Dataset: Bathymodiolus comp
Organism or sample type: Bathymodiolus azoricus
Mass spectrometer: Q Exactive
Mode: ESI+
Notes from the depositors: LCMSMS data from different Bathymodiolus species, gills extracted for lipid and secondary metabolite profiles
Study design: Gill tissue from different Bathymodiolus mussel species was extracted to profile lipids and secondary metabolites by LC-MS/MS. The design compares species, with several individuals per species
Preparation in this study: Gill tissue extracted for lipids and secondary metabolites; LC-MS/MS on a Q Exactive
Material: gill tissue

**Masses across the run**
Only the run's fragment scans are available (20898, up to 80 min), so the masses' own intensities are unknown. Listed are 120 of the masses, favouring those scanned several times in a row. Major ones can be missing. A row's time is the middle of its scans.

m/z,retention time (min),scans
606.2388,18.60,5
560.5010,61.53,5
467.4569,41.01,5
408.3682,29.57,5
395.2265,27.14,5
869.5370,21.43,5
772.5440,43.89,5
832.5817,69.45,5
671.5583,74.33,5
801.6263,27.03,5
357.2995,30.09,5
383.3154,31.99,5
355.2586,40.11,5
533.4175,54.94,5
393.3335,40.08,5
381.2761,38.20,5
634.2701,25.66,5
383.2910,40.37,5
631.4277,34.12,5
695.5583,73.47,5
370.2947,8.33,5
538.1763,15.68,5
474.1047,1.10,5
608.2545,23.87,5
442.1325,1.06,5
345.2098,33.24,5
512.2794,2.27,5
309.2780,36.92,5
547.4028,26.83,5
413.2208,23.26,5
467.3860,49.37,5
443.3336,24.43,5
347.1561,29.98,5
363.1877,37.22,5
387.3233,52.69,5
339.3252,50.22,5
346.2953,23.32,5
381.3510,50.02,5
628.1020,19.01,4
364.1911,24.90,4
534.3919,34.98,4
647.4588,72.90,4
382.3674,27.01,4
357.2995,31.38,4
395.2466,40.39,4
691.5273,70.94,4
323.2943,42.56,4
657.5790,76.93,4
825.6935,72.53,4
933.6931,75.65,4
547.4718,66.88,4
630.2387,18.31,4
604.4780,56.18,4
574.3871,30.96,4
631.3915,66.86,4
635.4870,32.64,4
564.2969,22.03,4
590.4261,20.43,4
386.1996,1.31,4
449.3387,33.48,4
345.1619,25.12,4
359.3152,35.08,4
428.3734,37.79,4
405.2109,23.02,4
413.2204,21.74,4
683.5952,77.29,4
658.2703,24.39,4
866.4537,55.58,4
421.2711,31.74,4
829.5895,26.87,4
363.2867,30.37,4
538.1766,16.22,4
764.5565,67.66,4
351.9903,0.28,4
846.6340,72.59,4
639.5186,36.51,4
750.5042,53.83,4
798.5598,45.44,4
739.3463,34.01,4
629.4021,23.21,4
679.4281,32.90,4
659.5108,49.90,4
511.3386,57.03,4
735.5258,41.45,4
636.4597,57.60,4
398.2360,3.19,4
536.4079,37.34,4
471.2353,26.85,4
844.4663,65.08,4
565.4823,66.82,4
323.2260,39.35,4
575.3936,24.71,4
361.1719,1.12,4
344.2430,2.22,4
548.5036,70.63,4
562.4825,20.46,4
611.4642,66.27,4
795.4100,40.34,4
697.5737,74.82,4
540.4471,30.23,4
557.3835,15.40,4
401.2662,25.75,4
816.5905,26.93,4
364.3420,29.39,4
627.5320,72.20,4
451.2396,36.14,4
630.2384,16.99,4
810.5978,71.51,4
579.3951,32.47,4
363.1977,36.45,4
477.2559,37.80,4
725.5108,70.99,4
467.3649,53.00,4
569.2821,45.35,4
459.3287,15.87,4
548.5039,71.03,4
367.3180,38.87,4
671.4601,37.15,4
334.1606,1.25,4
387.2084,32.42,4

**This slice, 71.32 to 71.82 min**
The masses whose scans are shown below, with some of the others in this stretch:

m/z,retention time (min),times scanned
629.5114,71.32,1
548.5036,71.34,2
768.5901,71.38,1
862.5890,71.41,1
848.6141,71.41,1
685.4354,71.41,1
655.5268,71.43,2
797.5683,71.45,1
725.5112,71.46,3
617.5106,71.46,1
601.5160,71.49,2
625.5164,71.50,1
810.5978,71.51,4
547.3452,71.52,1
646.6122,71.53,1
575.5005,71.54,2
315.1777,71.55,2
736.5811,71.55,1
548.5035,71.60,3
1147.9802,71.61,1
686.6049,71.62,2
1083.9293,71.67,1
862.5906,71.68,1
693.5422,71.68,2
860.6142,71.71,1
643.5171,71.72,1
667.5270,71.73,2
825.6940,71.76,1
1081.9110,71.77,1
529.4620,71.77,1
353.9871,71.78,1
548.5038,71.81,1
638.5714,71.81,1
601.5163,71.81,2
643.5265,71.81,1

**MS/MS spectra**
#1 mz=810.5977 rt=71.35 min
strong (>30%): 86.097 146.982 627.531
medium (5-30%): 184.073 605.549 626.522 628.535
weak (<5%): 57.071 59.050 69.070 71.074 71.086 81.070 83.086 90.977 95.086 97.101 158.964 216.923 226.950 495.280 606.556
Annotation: Tentative composition C46H85NO8P+. A better scan would help confirm this.
Assigned peaks: m/z 83.086 C6H11+ | m/z 86.097 C5H12N+ | m/z 95.086 C7H11+ | m/z 184.073 C5H15NO4P+ | m/z 605.549 C39H73O4+

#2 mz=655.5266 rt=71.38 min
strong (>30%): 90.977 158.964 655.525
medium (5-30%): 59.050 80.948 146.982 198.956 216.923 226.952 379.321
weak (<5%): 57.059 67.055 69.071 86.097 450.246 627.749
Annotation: Likely inorganic or metal-containing ion.

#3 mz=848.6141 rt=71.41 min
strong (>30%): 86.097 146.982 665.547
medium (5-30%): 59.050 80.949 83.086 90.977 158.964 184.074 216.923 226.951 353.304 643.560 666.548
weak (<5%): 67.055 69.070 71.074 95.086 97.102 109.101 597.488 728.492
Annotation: Ion C47H88NNaO8P+, likely [M+Na]+ of C47H88NO8P; structure open. Likely class: Glycerophospholipids.
Assigned peaks: m/z 59.050 C3H7O+ | m/z 83.086 C6H11+ | m/z 86.097 C5H12N+ | m/z 146.982 C2H5NaO4P+ | m/z 353.304 C20H42NaO3+

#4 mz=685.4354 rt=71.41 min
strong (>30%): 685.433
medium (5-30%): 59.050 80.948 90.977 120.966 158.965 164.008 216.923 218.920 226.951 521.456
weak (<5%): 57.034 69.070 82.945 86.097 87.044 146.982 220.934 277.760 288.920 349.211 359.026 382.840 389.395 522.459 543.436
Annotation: Small ions: 87.044 C4H7O2+, 86.097 C5H12N+, 69.070 C5H9+, 59.050 C3H7O+, 57.034 C3H5O+. Often a marker: 86.097 (leucine or isoleucine immonium); isomers are possible. No confident formula. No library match.

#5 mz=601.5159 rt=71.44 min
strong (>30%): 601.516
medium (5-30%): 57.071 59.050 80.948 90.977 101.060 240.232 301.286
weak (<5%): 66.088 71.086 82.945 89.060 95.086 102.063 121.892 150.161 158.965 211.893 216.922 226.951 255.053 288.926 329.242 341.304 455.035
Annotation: Small ions: 101.060 C5H9O2+, 95.086 C7H11+, 89.060 C4H9O2+, 71.086 C5H11+, 59.050 C3H7O+, 57.071 C4H9+. No confident formula. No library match.

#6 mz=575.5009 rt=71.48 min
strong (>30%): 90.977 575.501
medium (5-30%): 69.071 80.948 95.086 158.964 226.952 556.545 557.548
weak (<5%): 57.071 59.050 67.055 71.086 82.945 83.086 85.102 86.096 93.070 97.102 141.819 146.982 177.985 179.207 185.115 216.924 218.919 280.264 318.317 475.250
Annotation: Small ions: 97.102 C7H13+, 95.086 C7H11+, 93.070 C7H9+, 85.102 C6H13+, 83.086 C6H11+, 71.086 C5H11+, 69.071 C5H9+, 67.055 C5H7+, 59.050 C3H7O+, 57.071 C4H9+. No confident formula. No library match.

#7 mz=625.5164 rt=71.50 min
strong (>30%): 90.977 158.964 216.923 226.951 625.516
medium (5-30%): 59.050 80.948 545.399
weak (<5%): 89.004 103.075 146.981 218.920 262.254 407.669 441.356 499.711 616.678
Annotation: Likely inorganic or metal-containing ion.

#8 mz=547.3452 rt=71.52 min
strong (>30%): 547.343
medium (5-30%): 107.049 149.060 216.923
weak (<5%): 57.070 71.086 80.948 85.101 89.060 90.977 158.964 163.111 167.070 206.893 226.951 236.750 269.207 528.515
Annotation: Small ions: 107.049 C7H7O+, 89.060 C4H9O2+, 85.101 C6H13+, 71.086 C5H11+, 57.070 C4H9+. No confident formula. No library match.

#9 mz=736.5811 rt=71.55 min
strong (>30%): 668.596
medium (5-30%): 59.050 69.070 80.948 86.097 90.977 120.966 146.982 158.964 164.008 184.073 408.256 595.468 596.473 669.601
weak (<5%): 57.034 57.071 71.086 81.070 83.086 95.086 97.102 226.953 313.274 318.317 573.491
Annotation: Small ions: 86.097 C5H12N+, 69.070 C5H9+, 59.050 C3H7O+. No confident formula. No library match.

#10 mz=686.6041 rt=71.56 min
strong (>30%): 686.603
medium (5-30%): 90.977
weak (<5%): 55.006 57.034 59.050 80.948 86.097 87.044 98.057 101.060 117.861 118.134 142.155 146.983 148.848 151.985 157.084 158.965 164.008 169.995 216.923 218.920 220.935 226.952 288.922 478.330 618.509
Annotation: Likely inorganic or metal-containing ion.

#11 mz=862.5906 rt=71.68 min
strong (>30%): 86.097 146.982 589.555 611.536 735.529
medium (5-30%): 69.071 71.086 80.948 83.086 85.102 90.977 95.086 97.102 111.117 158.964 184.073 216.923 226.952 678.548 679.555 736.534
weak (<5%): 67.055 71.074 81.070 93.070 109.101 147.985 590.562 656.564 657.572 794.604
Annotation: Small ions: 111.117 C8H15+, 97.102 C7H13+, 95.086 C7H11+, 86.097 C5H12N+, 85.102 C6H13+, 83.086 C6H11+, 71.086 C5H11+, 69.071 C5H9+. No confident formula. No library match.

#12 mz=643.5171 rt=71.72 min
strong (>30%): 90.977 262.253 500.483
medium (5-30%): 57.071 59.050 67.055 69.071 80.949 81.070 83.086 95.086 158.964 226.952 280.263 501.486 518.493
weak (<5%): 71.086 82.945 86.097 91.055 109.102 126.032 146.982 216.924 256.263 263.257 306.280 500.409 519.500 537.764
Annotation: [M+H]+ of C36H71N2O5P; a weak lead is CCCCCCCCCC=CCCC=CC(O)C(COP(=O)(O)CCN)NC(=O)CCCCCCCCCCCCCCC or something close to it.
Assigned peaks: m/z 57.071 C4H9+ | m/z 59.050 C3H7O+ | m/z 67.055 C5H7+ | m/z 69.071 C5H9+ | m/z 81.070 C6H9+ | m/z 83.086 C6H11+ | m/z 95.086 C7H11+ | m/z 262.253 C18H32N+ | m/z 280.263 C18H34NO+ | m/z 500.483 C34H62NO+ | m/z 518.493 C34H64NO2+ (C2H8NO3P lost)
Possible structures for C36H71N2O5P [M+H]+ (probability): 0.23 CCCCCCCCCC=CCCC=CC(O)C(COP(=O)(O)CCN)NC(=O)CCCCCCCCCCCCCCC | 0.77 something else

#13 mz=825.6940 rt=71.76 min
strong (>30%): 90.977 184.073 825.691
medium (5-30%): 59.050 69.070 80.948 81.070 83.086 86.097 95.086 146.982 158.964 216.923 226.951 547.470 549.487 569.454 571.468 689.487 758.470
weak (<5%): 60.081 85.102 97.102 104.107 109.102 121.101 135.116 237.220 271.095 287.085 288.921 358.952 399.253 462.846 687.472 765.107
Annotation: Small ions: 95.086 C7H11+, 86.097 C5H12N+, 83.086 C6H11+, 81.070 C6H9+, 69.070 C5H9+, 59.050 C3H7O+. No confident formula. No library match.

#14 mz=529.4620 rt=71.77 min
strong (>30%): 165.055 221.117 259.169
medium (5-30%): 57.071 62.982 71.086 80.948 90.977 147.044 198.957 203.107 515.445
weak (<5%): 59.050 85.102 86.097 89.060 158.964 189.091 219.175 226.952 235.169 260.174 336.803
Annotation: [M+H]+ of C35H60O3; a weak lead is CCCCCCCCCCCCCCCCCCOC(=O)C=Cc1cc(C(C)(C)C)c(O)c(C(C)(C)C)c1 or something close to it.
Assigned peaks: m/z 57.071 C4H9+ | m/z 59.050 C3H7O+ | m/z 71.086 C5H11+ | m/z 147.044 C9H7O2+ | m/z 165.055 C9H9O3+ | m/z 189.091 C12H13O2+ | m/z 203.107 C13H15O2+ | m/z 221.117 C13H17O3+ | m/z 235.169 C15H23O2+ | m/z 259.169 C17H23O2+
Possible structures for C35H60O3 [M+H]+ (probability): 0.39 CCCCCCCCCCCCCCCCCCOC(=O)C=Cc1cc(C(C)(C)C)c(O)c(C(C)(C)C)c1 | 0.61 something else

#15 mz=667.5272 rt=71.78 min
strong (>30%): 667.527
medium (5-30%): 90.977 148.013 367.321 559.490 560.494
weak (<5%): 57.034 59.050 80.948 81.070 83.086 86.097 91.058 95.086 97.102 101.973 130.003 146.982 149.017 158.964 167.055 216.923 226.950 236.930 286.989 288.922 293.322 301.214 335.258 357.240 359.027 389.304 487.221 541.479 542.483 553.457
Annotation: Tentative composition C41H72NaO5+.
Assigned peaks: m/z 59.050 C3H7O+ | m/z 83.086 C6H11+ | m/z 95.086 C7H11+ | m/z 148.013 C6H5NaO3+• | m/z 301.214 C18H30NaO2+ | m/z 357.240 C21H34NaO3+ | m/z 367.321 C23H43O3+ | m/z 389.304 C23H42NaO3+ | m/z 541.479 C40H61+ | m/z 559.490 C40H63O+ | m/z 560.494 C38H65NaO+• | m/z 667.527 C41H72NaO5+ (precursor)

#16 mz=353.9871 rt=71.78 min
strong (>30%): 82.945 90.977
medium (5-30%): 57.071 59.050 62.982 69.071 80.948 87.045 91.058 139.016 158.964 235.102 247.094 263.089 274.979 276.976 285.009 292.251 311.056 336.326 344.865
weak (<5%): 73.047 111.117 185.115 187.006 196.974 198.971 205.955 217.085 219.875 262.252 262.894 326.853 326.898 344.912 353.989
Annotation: Likely inorganic or metal-containing ion.

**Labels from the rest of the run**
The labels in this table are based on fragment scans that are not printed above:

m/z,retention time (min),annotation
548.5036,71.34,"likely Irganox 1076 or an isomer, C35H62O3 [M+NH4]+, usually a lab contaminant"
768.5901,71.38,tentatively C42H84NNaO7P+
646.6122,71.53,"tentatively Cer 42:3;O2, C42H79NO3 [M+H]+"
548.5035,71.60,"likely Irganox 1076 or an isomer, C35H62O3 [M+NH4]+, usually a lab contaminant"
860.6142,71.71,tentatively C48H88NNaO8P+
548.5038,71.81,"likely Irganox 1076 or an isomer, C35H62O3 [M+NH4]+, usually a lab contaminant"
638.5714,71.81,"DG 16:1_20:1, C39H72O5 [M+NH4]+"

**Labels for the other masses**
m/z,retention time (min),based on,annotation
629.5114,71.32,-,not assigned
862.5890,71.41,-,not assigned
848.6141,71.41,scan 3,probably C47H88NO8P [M+Na]+
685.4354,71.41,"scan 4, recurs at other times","not assigned (perhaps background, or a peak's tail)"
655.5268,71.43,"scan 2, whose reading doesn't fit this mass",not assigned
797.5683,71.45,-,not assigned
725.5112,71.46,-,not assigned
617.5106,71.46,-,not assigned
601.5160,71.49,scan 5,not assigned
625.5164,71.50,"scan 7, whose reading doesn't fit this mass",not assigned
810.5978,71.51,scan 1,tentatively C46H85NO8P+
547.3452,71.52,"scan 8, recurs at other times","not assigned (perhaps background, or a peak's tail)"
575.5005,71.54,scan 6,not assigned
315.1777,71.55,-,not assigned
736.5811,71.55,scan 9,not assigned
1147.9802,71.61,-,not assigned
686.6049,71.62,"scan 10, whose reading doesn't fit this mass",not assigned
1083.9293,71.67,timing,"probably [2M+Na]+ of the molecule that gives 548.5035 (likely Irganox 1076 or an isomer), usually a lab contaminant"
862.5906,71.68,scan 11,not assigned
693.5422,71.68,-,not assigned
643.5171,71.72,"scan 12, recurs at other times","tentatively CCCCCCCCCC=CCCC=CC(O)C(COP(=O)(O)CCN)NC(=O)CCCCCCCCCCCCCCC or an isomer, C36H71N2O5P [M+H]+ (perhaps background, or a peak's tail)"
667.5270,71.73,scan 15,tentatively C41H72NaO5+
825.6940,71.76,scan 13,not assigned
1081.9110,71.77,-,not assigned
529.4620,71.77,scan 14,"tentatively CCCCCCCCCCCCCCCCCCOC(=O)C=Cc1cc(C(C)(C)C)c(O)c(C(C)(C)C)c1 or an isomer, C35H60O3 [M+H]+, usually a lab contaminant"
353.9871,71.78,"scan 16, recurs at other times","probably an inorganic or metal-containing ion (perhaps background, or a peak's tail)"
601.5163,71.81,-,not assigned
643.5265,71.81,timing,probably [M+Na]+ of the molecule that gives 638.5714 (DG 16:1_20:1)

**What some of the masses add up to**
- At 71.60 min, 2 masses probably come from one molecule, likely Irganox 1076 or an isomer (C35H62O3), usually a lab contaminant: 548.5035 [M+NH4]+ and 1083.9293 [2M+Na]+.
- At 71.81 min, 2 masses probably come from one molecule, DG 16:1_20:1 (C39H72O5): 638.5714 [M+NH4]+ and 643.5265 [M+Na]+.